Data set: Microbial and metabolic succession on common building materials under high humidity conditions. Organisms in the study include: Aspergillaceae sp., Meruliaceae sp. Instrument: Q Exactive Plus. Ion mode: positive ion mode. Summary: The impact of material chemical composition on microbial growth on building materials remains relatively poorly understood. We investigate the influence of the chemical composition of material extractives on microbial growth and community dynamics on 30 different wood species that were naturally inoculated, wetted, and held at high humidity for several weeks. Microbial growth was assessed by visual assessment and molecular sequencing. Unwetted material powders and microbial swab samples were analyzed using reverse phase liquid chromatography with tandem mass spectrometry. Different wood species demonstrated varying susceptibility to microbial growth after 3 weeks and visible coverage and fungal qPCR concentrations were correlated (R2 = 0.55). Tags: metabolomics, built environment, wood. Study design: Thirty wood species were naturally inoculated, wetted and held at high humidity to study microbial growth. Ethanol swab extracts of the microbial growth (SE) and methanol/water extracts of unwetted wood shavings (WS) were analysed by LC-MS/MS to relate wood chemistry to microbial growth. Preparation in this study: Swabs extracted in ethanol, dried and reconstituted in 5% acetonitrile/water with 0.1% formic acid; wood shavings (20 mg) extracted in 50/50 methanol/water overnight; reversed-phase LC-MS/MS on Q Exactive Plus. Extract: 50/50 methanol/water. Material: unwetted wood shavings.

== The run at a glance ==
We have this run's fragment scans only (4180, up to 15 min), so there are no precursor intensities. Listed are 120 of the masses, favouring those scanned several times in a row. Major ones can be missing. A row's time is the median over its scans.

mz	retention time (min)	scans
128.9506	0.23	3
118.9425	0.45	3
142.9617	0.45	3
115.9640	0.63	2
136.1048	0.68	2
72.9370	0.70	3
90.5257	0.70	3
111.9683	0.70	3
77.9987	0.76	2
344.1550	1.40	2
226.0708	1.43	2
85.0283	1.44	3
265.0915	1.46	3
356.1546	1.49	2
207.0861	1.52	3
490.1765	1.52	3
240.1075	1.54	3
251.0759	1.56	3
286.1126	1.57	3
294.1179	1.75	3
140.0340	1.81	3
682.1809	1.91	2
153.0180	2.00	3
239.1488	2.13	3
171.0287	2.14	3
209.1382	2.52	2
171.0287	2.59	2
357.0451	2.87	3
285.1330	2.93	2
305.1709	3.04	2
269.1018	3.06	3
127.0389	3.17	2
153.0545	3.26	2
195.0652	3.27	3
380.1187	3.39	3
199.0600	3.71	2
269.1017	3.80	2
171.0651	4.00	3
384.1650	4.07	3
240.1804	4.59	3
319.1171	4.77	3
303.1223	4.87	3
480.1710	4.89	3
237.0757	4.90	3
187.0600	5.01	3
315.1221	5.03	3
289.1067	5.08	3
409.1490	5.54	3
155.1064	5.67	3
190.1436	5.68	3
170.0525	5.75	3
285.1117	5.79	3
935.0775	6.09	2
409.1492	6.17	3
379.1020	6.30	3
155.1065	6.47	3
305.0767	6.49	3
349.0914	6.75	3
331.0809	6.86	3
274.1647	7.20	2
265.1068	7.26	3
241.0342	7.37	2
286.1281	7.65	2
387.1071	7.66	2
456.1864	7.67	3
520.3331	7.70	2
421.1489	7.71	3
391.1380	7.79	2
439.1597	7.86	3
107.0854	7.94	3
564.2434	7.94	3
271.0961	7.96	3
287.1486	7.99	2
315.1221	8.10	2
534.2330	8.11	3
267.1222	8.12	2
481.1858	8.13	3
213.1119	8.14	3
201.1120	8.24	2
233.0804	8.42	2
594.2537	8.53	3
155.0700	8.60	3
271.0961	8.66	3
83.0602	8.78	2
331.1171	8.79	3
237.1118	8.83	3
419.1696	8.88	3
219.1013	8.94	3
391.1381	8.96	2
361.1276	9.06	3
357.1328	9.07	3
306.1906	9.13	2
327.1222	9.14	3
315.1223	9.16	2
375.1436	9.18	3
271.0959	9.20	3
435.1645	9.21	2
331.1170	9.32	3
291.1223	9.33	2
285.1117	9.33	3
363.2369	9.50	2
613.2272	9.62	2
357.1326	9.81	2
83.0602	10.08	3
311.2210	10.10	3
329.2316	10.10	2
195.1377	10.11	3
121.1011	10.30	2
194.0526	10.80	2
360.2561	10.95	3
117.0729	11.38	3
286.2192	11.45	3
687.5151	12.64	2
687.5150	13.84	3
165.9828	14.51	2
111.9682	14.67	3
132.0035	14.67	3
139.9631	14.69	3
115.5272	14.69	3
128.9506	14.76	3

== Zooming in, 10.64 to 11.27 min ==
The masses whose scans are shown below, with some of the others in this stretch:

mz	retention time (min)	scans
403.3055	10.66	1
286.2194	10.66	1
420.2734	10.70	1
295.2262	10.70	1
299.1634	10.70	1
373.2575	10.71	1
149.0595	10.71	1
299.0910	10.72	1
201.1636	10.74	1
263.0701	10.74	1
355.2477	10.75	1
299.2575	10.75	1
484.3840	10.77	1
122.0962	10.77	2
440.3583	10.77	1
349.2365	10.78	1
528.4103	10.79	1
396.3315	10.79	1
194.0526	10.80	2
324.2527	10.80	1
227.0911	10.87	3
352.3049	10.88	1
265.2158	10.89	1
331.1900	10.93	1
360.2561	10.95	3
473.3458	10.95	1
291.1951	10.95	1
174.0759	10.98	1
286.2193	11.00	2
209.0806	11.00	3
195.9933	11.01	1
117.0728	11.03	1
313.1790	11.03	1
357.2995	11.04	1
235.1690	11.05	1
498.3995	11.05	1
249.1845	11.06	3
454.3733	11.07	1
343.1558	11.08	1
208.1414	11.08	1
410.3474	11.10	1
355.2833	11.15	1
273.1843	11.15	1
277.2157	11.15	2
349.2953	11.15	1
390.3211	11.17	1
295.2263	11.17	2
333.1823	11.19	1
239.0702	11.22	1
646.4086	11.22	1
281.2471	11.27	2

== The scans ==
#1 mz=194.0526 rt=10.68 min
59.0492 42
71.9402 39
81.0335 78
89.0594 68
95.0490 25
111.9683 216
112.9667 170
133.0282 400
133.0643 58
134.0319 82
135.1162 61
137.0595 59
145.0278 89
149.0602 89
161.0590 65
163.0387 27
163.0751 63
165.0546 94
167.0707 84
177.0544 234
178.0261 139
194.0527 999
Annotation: Reads as calcium adduct ion (CaC5H16NO2S+). (p = 0.52)

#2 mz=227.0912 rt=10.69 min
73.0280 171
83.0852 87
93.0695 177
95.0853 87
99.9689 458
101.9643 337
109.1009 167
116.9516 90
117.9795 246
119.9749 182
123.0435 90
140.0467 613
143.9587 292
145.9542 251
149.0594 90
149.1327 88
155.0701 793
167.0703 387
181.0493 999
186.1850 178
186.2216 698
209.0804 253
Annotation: C11H15O5+; most likely C11H14O5 as [M+H]+. No structure assigned. (p = 0.97). Class: Organooxygen compounds.
Structure candidates for C11H14O5 [M+H]+, most likely first: COc1cc(C(=O)CCO)cc(OC)c1O, p=0.34; 3-hydroxy-1-(3-hydroxy-4,5-dimethoxyphenyl)propan-1-one, COc1cc(C(=O)CCO)cc(O)c1OC, p=0.07; not listed, p=0.59
Fragment ions: 73.0280 C3H5O2+; 83.0852 C6H11+; 93.0695 C7H9+; 95.0853 C7H11+; 109.1009 C8H13+; 123.0435 C7H7O2+; 140.0467 C7H8O3+•; 149.0594 C9H9O2+ loss of C2H6O3; 155.0701 C8H11O3+ loss of C3H4O2; 167.0703 C9H11O3+ loss of C2H4O2; 181.0493 C9H9O4+ loss of C2H6O; 209.0804 C11H13O4+ loss of H2O

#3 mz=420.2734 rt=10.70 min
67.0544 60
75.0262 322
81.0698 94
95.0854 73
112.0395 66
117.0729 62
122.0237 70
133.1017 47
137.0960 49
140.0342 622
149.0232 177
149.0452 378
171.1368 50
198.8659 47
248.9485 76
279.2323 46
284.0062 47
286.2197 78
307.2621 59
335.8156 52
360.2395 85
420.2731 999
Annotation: Ion formula probably C24H38NO5+. (p = 0.61).
Fragment ions: 67.0544 C5H7+; 81.0698 C6H9+; 95.0854 C7H11+; 112.0395 C5H6NO2+; 122.0237 C6H4NO2+; 133.1017 C10H13+; 137.0960 C9H13O+; 140.0342 C6H6NO3+; 149.0232 C8H5O3+; 149.0452 C5H9O5+; 171.1368 C10H19O2+; 279.2323 C18H31O2+; 307.2621 C20H35O2+; 420.2731 C24H38NO5+ (precursor)

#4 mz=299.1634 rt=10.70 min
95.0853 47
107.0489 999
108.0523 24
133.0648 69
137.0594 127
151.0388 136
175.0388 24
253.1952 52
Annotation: Ion formula C19H23O3+; adduct and structure open. (p = 1.00). Class: Diarylheptanoids.
Structure candidates for C19H22O3 [M+H]+, most likely first: 1,7-bis(4-hydroxyphenyl)-(6E)-6-hepten-3-ol, Oc1ccc(C=CCCC(O)CCc2ccc(O)cc2)cc1, p=0.13; not listed, p=0.87
Fragment ions: 95.0853 C7H11+; 107.0489 C7H7O+; 133.0648 C9H9O+; 137.0594 C8H9O2+; 151.0388 C8H7O3+

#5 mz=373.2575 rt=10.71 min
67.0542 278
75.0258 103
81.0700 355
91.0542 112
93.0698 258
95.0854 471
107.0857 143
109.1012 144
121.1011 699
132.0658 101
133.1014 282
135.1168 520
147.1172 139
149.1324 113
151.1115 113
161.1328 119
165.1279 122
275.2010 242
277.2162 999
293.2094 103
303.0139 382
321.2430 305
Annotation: Ion formula probably C20H37O6+. (p = 0.61).
Fragment ions: 67.0542 C5H7+; 81.0700 C6H9+; 91.0542 C7H7+; 93.0698 C7H9+; 95.0854 C7H11+; 107.0857 C8H11+; 109.1012 C8H13+; 121.1011 C9H13+; 133.1014 C10H13+; 135.1168 C10H15+; 147.1172 C11H15+; 149.1324 C11H17+; 151.1115 C10H15O+; 161.1328 C12H17+; 165.1279 C11H17O+; 275.2010 C18H27O2+; 277.2162 C18H29O2+; 293.2094 C18H29O3+

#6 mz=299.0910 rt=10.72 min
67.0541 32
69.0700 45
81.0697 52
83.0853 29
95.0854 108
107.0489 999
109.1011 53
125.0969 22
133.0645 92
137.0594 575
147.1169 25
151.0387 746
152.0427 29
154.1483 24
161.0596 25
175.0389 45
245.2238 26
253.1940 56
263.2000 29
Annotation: Ion formula C17H15O5+; adduct and structure open. (p = 1.00). Class: Isoflavonoids.
Fragment ions: 69.0700 C5H9+; 81.0697 C6H9+; 107.0489 C7H7O+; 133.0645 C9H9O+; 137.0594 C8H9O2+; 151.0387 C8H7O3+; 175.0389 C10H7O3+

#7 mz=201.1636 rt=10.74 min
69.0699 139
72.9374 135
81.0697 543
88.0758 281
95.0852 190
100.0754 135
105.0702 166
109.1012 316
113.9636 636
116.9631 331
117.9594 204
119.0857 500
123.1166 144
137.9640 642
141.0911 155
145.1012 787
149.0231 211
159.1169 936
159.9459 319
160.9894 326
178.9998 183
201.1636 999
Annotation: Ion formula C15H21+; adduct and structure open. (p = 0.96).
Fragment ions: 69.0699 C5H9+; 81.0697 C6H9+; 95.0852 C7H11+; 105.0702 C8H9+ loss of C7H12; 109.1012 C8H13+ loss of C7H8; 119.0857 C9H11+ loss of C6H10; 123.1166 C9H15+ loss of C6H6; 145.1012 C11H13+ loss of C4H8; 159.1169 C12H15+ loss of C3H6; 201.1636 C15H21+ (precursor)

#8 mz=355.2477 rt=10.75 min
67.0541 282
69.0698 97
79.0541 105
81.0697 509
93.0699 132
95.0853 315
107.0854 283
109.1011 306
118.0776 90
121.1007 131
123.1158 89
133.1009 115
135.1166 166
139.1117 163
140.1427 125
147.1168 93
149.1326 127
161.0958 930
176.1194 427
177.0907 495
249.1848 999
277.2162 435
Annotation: C20H35O5+; most likely C20H34O5 as [M+H]+. No structure assigned. (p = 0.74).
Fragment ions: 67.0541 C5H7+; 69.0698 C5H9+; 79.0541 C6H7+; 81.0697 C6H9+; 93.0699 C7H9+; 95.0853 C7H11+; 107.0854 C8H11+; 109.1011 C8H13+; 121.1007 C9H13+; 123.1158 C9H15+; 133.1009 C10H13+; 135.1166 C10H15+; 139.1117 C9H15O+; 147.1168 C11H15+; 149.1326 C11H17+; 161.0958 C11H13O+; 176.1194 C12H16O+•; 177.0907 C11H13O2+; 249.1848 C16H25O2+; 277.2162 C18H29O2+ loss of C2H6O3

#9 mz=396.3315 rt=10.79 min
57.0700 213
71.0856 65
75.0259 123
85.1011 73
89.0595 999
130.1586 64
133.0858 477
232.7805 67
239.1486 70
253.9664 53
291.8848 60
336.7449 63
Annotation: C20H46NO6+; most likely C20H42O6 as [M+NH4]+. No structure assigned. (p = 0.93). Class: Organooxygen compounds.
Structure candidates for C20H42O6 [M+NH4]+, most likely first: 2-[2-[2-[2-(2-decoxyethoxy)ethoxy]ethoxy]ethoxy]ethanol, CCCCCCCCCCOCCOCCOCCOCCOCCO, p=0.14; CCCCCCCCC(C)OCCOCCOCCOCCOCCO, p=0.13; CCCCCCC(C)CCOCCOCCOCCOCCOCCO, p=0.04; CCCCCCCC(CC)OCCOCCOCCOCCOCCO, p=0.03; not listed, p=0.66
Fragment ions: 57.0700 C4H9+; 71.0856 C5H11+; 85.1011 C6H13+; 89.0595 C4H9O2+; 133.0858 C6H13O3+; 239.1486 C10H23O6+

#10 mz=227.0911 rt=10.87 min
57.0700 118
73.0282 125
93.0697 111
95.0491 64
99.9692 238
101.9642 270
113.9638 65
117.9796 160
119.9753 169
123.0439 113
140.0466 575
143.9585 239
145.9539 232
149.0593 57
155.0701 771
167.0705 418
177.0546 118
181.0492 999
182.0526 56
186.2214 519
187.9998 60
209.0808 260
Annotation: C11H15O5+; most likely C11H14O5 as [M+H]+. No structure assigned. (p = 0.97). Class: Organooxygen compounds.
Structure candidates for C11H14O5 [M+H]+, most likely first: COc1cc(C(=O)CCO)cc(OC)c1O, p=0.34; 3-hydroxy-1-(3-hydroxy-4,5-dimethoxyphenyl)propan-1-one, COc1cc(C(=O)CCO)cc(O)c1OC, p=0.07; not listed, p=0.59
Fragment ions: 57.0700 C4H9+; 73.0282 C3H5O2+; 93.0697 C7H9+; 95.0491 C6H7O+; 123.0439 C7H7O2+; 140.0466 C7H8O3+•; 149.0593 C9H9O2+ loss of C2H6O3; 155.0701 C8H11O3+ loss of C3H4O2; 167.0705 C9H11O3+ loss of C2H4O2; 177.0546 C10H9O3+; 181.0492 C9H9O4+ loss of C2H6O; 209.0808 C11H13O4+ loss of H2O

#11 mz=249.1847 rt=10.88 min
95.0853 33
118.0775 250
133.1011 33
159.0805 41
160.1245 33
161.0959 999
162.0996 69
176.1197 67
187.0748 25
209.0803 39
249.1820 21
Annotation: Ion formula C16H25O2+; adduct and structure open. May be an in-source fragment. (p = 0.98).
Fragment ions: 118.0775 C9H10+•; 161.0959 C11H13O+ loss of C5H12O; 249.1820 C16H25O2+ (precursor)

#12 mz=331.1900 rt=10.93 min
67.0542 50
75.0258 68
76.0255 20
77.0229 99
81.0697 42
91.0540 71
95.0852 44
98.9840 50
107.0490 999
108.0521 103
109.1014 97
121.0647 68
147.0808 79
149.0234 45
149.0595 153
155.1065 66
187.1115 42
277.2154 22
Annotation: C20H27O4+; most likely C20H26O4 as [M+H]+. No structure assigned. (p = 0.84).
Structure candidates for C20H26O4 [M+H]+, most likely first: CC(=O)OCC12COC3c4ccccc4OC(C)(CC1C)C3C2C, p=0.39; not listed, p=0.61
Fragment ions: 67.0542 C5H7+; 77.0229 C2H5O3+; 81.0697 C6H9+; 91.0540 C7H7+; 95.0852 C7H11+; 107.0490 C7H7O+; 109.1014 C8H13+; 121.0647 C8H9O+; 147.0808 C10H11O+; 149.0234 C8H5O3+; 149.0595 C9H9O2+; 155.1065 C9H15O2+; 187.1115 C13H15O+

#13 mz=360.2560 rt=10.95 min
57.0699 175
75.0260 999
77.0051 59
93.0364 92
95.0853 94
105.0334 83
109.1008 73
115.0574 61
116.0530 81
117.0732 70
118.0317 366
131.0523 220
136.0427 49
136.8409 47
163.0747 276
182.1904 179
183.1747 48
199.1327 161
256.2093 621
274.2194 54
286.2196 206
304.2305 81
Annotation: Formula only (level 4): C19H37NO3S, [M+H]+.
Fragment ions: 57.0699 C4H9+; 75.0260 C3H7S+; 77.0051 C2H5OS+; 93.0364 C3H9OS+; 95.0853 C7H11+; 105.0334 C7H5O+; 109.1008 C8H13+; 115.0574 C6H11S+; 116.0530 C5H10NS+; 117.0732 C6H13S+; 118.0317 C4H8NOS+; 131.0523 C6H11OS+; 136.0427 C4H10NO2S+; 163.0747 C10H11O2+; 182.1904 C12H24N+; 183.1747 C12H23O+; 199.1327 C11H19O3+; 256.2093 C15H30NS+; 274.2194 C15H32NOS+ loss of C4H6O2; 286.2196 C16H32NOS+ loss of C3H6O2; 304.2305 C16H34NO2S+ loss of C3H4O

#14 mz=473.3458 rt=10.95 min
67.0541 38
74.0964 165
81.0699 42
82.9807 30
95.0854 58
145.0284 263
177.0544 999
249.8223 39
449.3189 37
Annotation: Small ions: 95.0854 C7H11+, 74.0964 C4H12N+.

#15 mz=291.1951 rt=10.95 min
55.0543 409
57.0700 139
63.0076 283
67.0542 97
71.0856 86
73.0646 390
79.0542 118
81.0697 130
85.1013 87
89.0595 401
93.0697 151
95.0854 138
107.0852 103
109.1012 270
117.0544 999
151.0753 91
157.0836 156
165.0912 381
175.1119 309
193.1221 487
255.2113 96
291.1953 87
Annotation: Ion formula C18H27O3+; adduct and structure open. (p = 0.94).
Fragment ions: 55.0543 C4H7+; 57.0700 C4H9+; 63.0076 CH3O3+; 67.0542 C5H7+; 71.0856 C5H11+; 73.0646 C4H9O+; 79.0542 C6H7+; 81.0697 C6H9+; 85.1013 C6H13+; 93.0697 C7H9+; 95.0854 C7H11+; 107.0852 C8H11+; 109.1012 C8H13+; 117.0544 C5H9O3+; 151.0753 C9H11O2+; 165.0912 C10H13O2+; 175.1119 C12H15O+; 193.1221 C12H17O2+ loss of C6H10O; 291.1953 C18H27O3+ (precursor)

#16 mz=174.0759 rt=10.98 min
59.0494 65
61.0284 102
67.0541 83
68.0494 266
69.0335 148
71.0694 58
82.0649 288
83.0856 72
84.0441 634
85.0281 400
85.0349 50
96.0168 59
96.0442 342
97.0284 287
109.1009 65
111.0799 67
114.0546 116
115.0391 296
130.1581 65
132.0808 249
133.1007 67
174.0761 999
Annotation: Ion formula C7H12NO4+; adduct and structure open. (p = 1.00).
Fragment ions: 59.0494 C3H7O+; 61.0284 C2H5O2+; 67.0541 C5H7+; 68.0494 C4H6N+; 69.0335 C4H5O+; 82.0649 C5H8N+ loss of C2H4O4; 83.0856 C6H11+ loss of CHNO4; 84.0441 C4H6NO+ loss of C3H6O3; 85.0281 C4H5O2+ loss of C3H7NO2; 96.0442 C5H6NO+ loss of C2H6O3; 97.0284 C5H5O2+ loss of C2H7NO2; 114.0546 C5H8NO2+ loss of C2H4O2; 115.0391 C5H7O3+ loss of C2H5NO; 174.0761 C7H12NO4+ (precursor)

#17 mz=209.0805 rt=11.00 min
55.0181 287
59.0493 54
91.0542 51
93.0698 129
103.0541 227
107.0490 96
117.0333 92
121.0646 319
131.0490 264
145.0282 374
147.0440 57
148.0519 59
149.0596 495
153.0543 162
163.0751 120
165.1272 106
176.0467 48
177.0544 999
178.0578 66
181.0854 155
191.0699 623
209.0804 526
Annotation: C11H12O4, seen as [M+H]+. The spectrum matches Sinapaldehyde, COc1cc(C=CC=O)cc(OC)c1O (MSI level 2). (Phenols).
Fragment ions: 55.0181 C3H3O+; 91.0542 C7H7+ benzyl/tropylium; 93.0698 C7H9+; 103.0541 C8H7+; 107.0490 C7H7O+; 117.0333 C8H5O+ loss of C3H8O3; 121.0646 C8H9O+ loss of C3H4O3; 131.0490 C9H7O+ loss of C2H6O3; 145.0282 C9H5O2+; 147.0440 C9H7O2+ coumaroyl acylium; 149.0596 C9H9O2+ loss of C2H4O2; 153.0543 C8H9O3+ from *c1cc(OC)c(O)c(OC)c1; 177.0544 C10H9O3+ feruloyl acylium; 191.0699 C11H11O3+ loss of H2O; 209.0804 C11H13O4+ (precursor)

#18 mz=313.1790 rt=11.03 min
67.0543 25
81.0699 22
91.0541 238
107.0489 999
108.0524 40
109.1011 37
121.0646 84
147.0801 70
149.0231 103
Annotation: Ion formula probably C20H25O3+. (p = 0.85).
Fragment ions: 91.0541 C7H7+; 107.0489 C7H7O+; 121.0646 C8H9O+; 147.0801 C10H11O+; 149.0231 C8H5O3+

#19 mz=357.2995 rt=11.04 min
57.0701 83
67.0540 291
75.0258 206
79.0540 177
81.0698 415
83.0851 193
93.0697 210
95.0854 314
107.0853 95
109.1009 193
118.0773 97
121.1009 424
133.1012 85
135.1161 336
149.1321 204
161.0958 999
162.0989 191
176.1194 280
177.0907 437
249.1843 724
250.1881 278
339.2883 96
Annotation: C21H41O4+; most likely C21H40O4 as [M+H]+. No structure assigned. (p = 0.98).
Fragment ions: 57.0701 C4H9+; 67.0540 C5H7+; 79.0540 C6H7+; 81.0698 C6H9+; 83.0851 C6H11+; 93.0697 C7H9+; 95.0854 C7H11+; 107.0853 C8H11+; 109.1009 C8H13+; 121.1009 C9H13+; 133.1012 C10H13+; 135.1161 C10H15+; 149.1321 C11H17+; 161.0958 C11H13O+; 176.1194 C12H16O+•; 339.2883 C21H39O3+ loss of H2O

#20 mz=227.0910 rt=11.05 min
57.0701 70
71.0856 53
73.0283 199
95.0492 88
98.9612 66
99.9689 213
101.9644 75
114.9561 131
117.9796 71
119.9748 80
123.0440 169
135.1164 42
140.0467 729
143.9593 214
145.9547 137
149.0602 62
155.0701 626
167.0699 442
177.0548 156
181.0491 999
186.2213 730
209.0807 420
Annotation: C11H15O5+; most likely C11H14O5 as [M+H]+. No structure assigned. (p = 0.98). Class: Organooxygen compounds.
Structure candidates for C11H14O5 [M+H]+, most likely first: COc1cc(C(=O)CCO)cc(OC)c1O, p=0.34; 3-hydroxy-1-(3-hydroxy-4,5-dimethoxyphenyl)propan-1-one, COc1cc(C(=O)CCO)cc(O)c1OC, p=0.07; not listed, p=0.59
Fragment ions: 57.0701 C4H9+; 71.0856 C5H11+; 73.0283 C3H5O2+; 95.0492 C6H7O+; 123.0440 C7H7O2+; 140.0467 C7H8O3+•; 149.0602 C9H9O2+ loss of C2H6O3; 155.0701 C8H11O3+ loss of C3H4O2; 167.0699 C9H11O3+ loss of C2H4O2; 177.0548 C10H9O3+; 181.0491 C9H9O4+ loss of C2H6O; 209.0807 C11H13O4+ loss of H2O

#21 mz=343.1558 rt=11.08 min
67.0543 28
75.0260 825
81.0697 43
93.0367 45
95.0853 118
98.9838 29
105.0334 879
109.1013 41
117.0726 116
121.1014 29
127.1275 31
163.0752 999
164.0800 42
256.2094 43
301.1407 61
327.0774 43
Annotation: Ion formula C20H23O5+; adduct and structure open. (p = 0.99). Class: Benzene and substituted derivatives.
Fragment ions: 81.0697 C6H9+; 95.0853 C7H11+; 105.0334 C7H5O+; 109.1013 C8H13+; 163.0752 C10H11O2+

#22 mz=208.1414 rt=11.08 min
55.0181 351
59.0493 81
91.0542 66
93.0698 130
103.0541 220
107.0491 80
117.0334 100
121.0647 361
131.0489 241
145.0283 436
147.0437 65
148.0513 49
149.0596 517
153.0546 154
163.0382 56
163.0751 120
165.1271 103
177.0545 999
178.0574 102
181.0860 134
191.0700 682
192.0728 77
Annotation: Small ions: 59.0493 C3H7O+, 55.0181 C3H3O+.

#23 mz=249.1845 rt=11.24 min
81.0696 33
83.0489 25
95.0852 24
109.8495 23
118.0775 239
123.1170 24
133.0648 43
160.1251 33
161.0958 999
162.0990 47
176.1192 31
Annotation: Ion formula C16H25O2+; adduct and structure open. (p = 0.98).
Fragment ions: 118.0775 C9H10+•; 133.0648 C9H9O+; 161.0958 C11H13O+ loss of C5H12O

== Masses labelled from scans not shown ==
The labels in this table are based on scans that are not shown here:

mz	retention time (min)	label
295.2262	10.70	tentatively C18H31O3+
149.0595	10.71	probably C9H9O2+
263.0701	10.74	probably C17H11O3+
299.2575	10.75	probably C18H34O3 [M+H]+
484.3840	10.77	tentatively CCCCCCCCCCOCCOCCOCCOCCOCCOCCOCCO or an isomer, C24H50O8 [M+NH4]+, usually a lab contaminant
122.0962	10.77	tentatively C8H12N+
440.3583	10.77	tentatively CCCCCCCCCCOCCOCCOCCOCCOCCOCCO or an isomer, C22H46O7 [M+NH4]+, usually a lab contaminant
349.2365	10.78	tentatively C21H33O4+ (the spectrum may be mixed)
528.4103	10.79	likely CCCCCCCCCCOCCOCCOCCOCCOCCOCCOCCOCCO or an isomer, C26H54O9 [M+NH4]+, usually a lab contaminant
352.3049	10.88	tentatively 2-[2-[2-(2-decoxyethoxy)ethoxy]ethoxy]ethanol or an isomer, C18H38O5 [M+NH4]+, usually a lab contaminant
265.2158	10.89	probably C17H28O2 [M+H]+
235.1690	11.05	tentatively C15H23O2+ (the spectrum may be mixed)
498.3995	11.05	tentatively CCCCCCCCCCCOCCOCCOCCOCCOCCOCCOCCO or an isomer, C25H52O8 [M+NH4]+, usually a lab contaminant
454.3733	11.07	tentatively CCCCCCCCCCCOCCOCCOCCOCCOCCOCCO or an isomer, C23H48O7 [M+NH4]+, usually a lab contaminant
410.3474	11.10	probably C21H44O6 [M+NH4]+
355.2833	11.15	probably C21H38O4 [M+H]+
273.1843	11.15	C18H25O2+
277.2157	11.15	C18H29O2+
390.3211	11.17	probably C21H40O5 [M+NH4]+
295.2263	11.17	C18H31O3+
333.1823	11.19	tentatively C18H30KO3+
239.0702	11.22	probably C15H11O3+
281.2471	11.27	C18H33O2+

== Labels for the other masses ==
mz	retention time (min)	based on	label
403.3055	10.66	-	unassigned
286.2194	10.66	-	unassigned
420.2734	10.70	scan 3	tentatively C24H38NO5+
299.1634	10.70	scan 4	C19H23O3+
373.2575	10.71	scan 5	tentatively C20H37O6+
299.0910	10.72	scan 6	C17H15O5+
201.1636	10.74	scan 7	C15H21+
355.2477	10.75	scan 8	probably C20H34O5 [M+H]+
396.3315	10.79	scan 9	probably C20H42O6 [M+NH4]+, in a PEG-type series, so probably a contaminant
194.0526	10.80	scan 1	probably a calcium adduct ion
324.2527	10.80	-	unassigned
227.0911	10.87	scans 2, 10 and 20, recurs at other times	probably C11H14O5 [M+H]+ (perhaps background, or a peak's tail)
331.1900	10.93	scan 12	probably C20H26O4 [M+H]+
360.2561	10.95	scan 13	probably C19H37NO3S [M+H]+
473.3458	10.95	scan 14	unassigned
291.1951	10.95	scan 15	C18H27O3+
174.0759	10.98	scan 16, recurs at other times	C7H12NO4+ (perhaps background, or a peak's tail)
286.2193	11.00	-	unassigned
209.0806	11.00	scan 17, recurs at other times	putatively Sinapaldehyde, C11H12O4 [M+H]+ (perhaps background, or a peak's tail)
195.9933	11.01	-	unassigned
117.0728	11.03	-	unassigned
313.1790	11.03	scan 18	tentatively C20H25O3+
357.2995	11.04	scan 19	probably C21H40O4 [M+H]+
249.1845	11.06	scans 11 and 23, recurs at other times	C16H25O2+ (perhaps background, or a peak's tail)
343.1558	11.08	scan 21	C20H23O5+
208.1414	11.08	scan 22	unassigned
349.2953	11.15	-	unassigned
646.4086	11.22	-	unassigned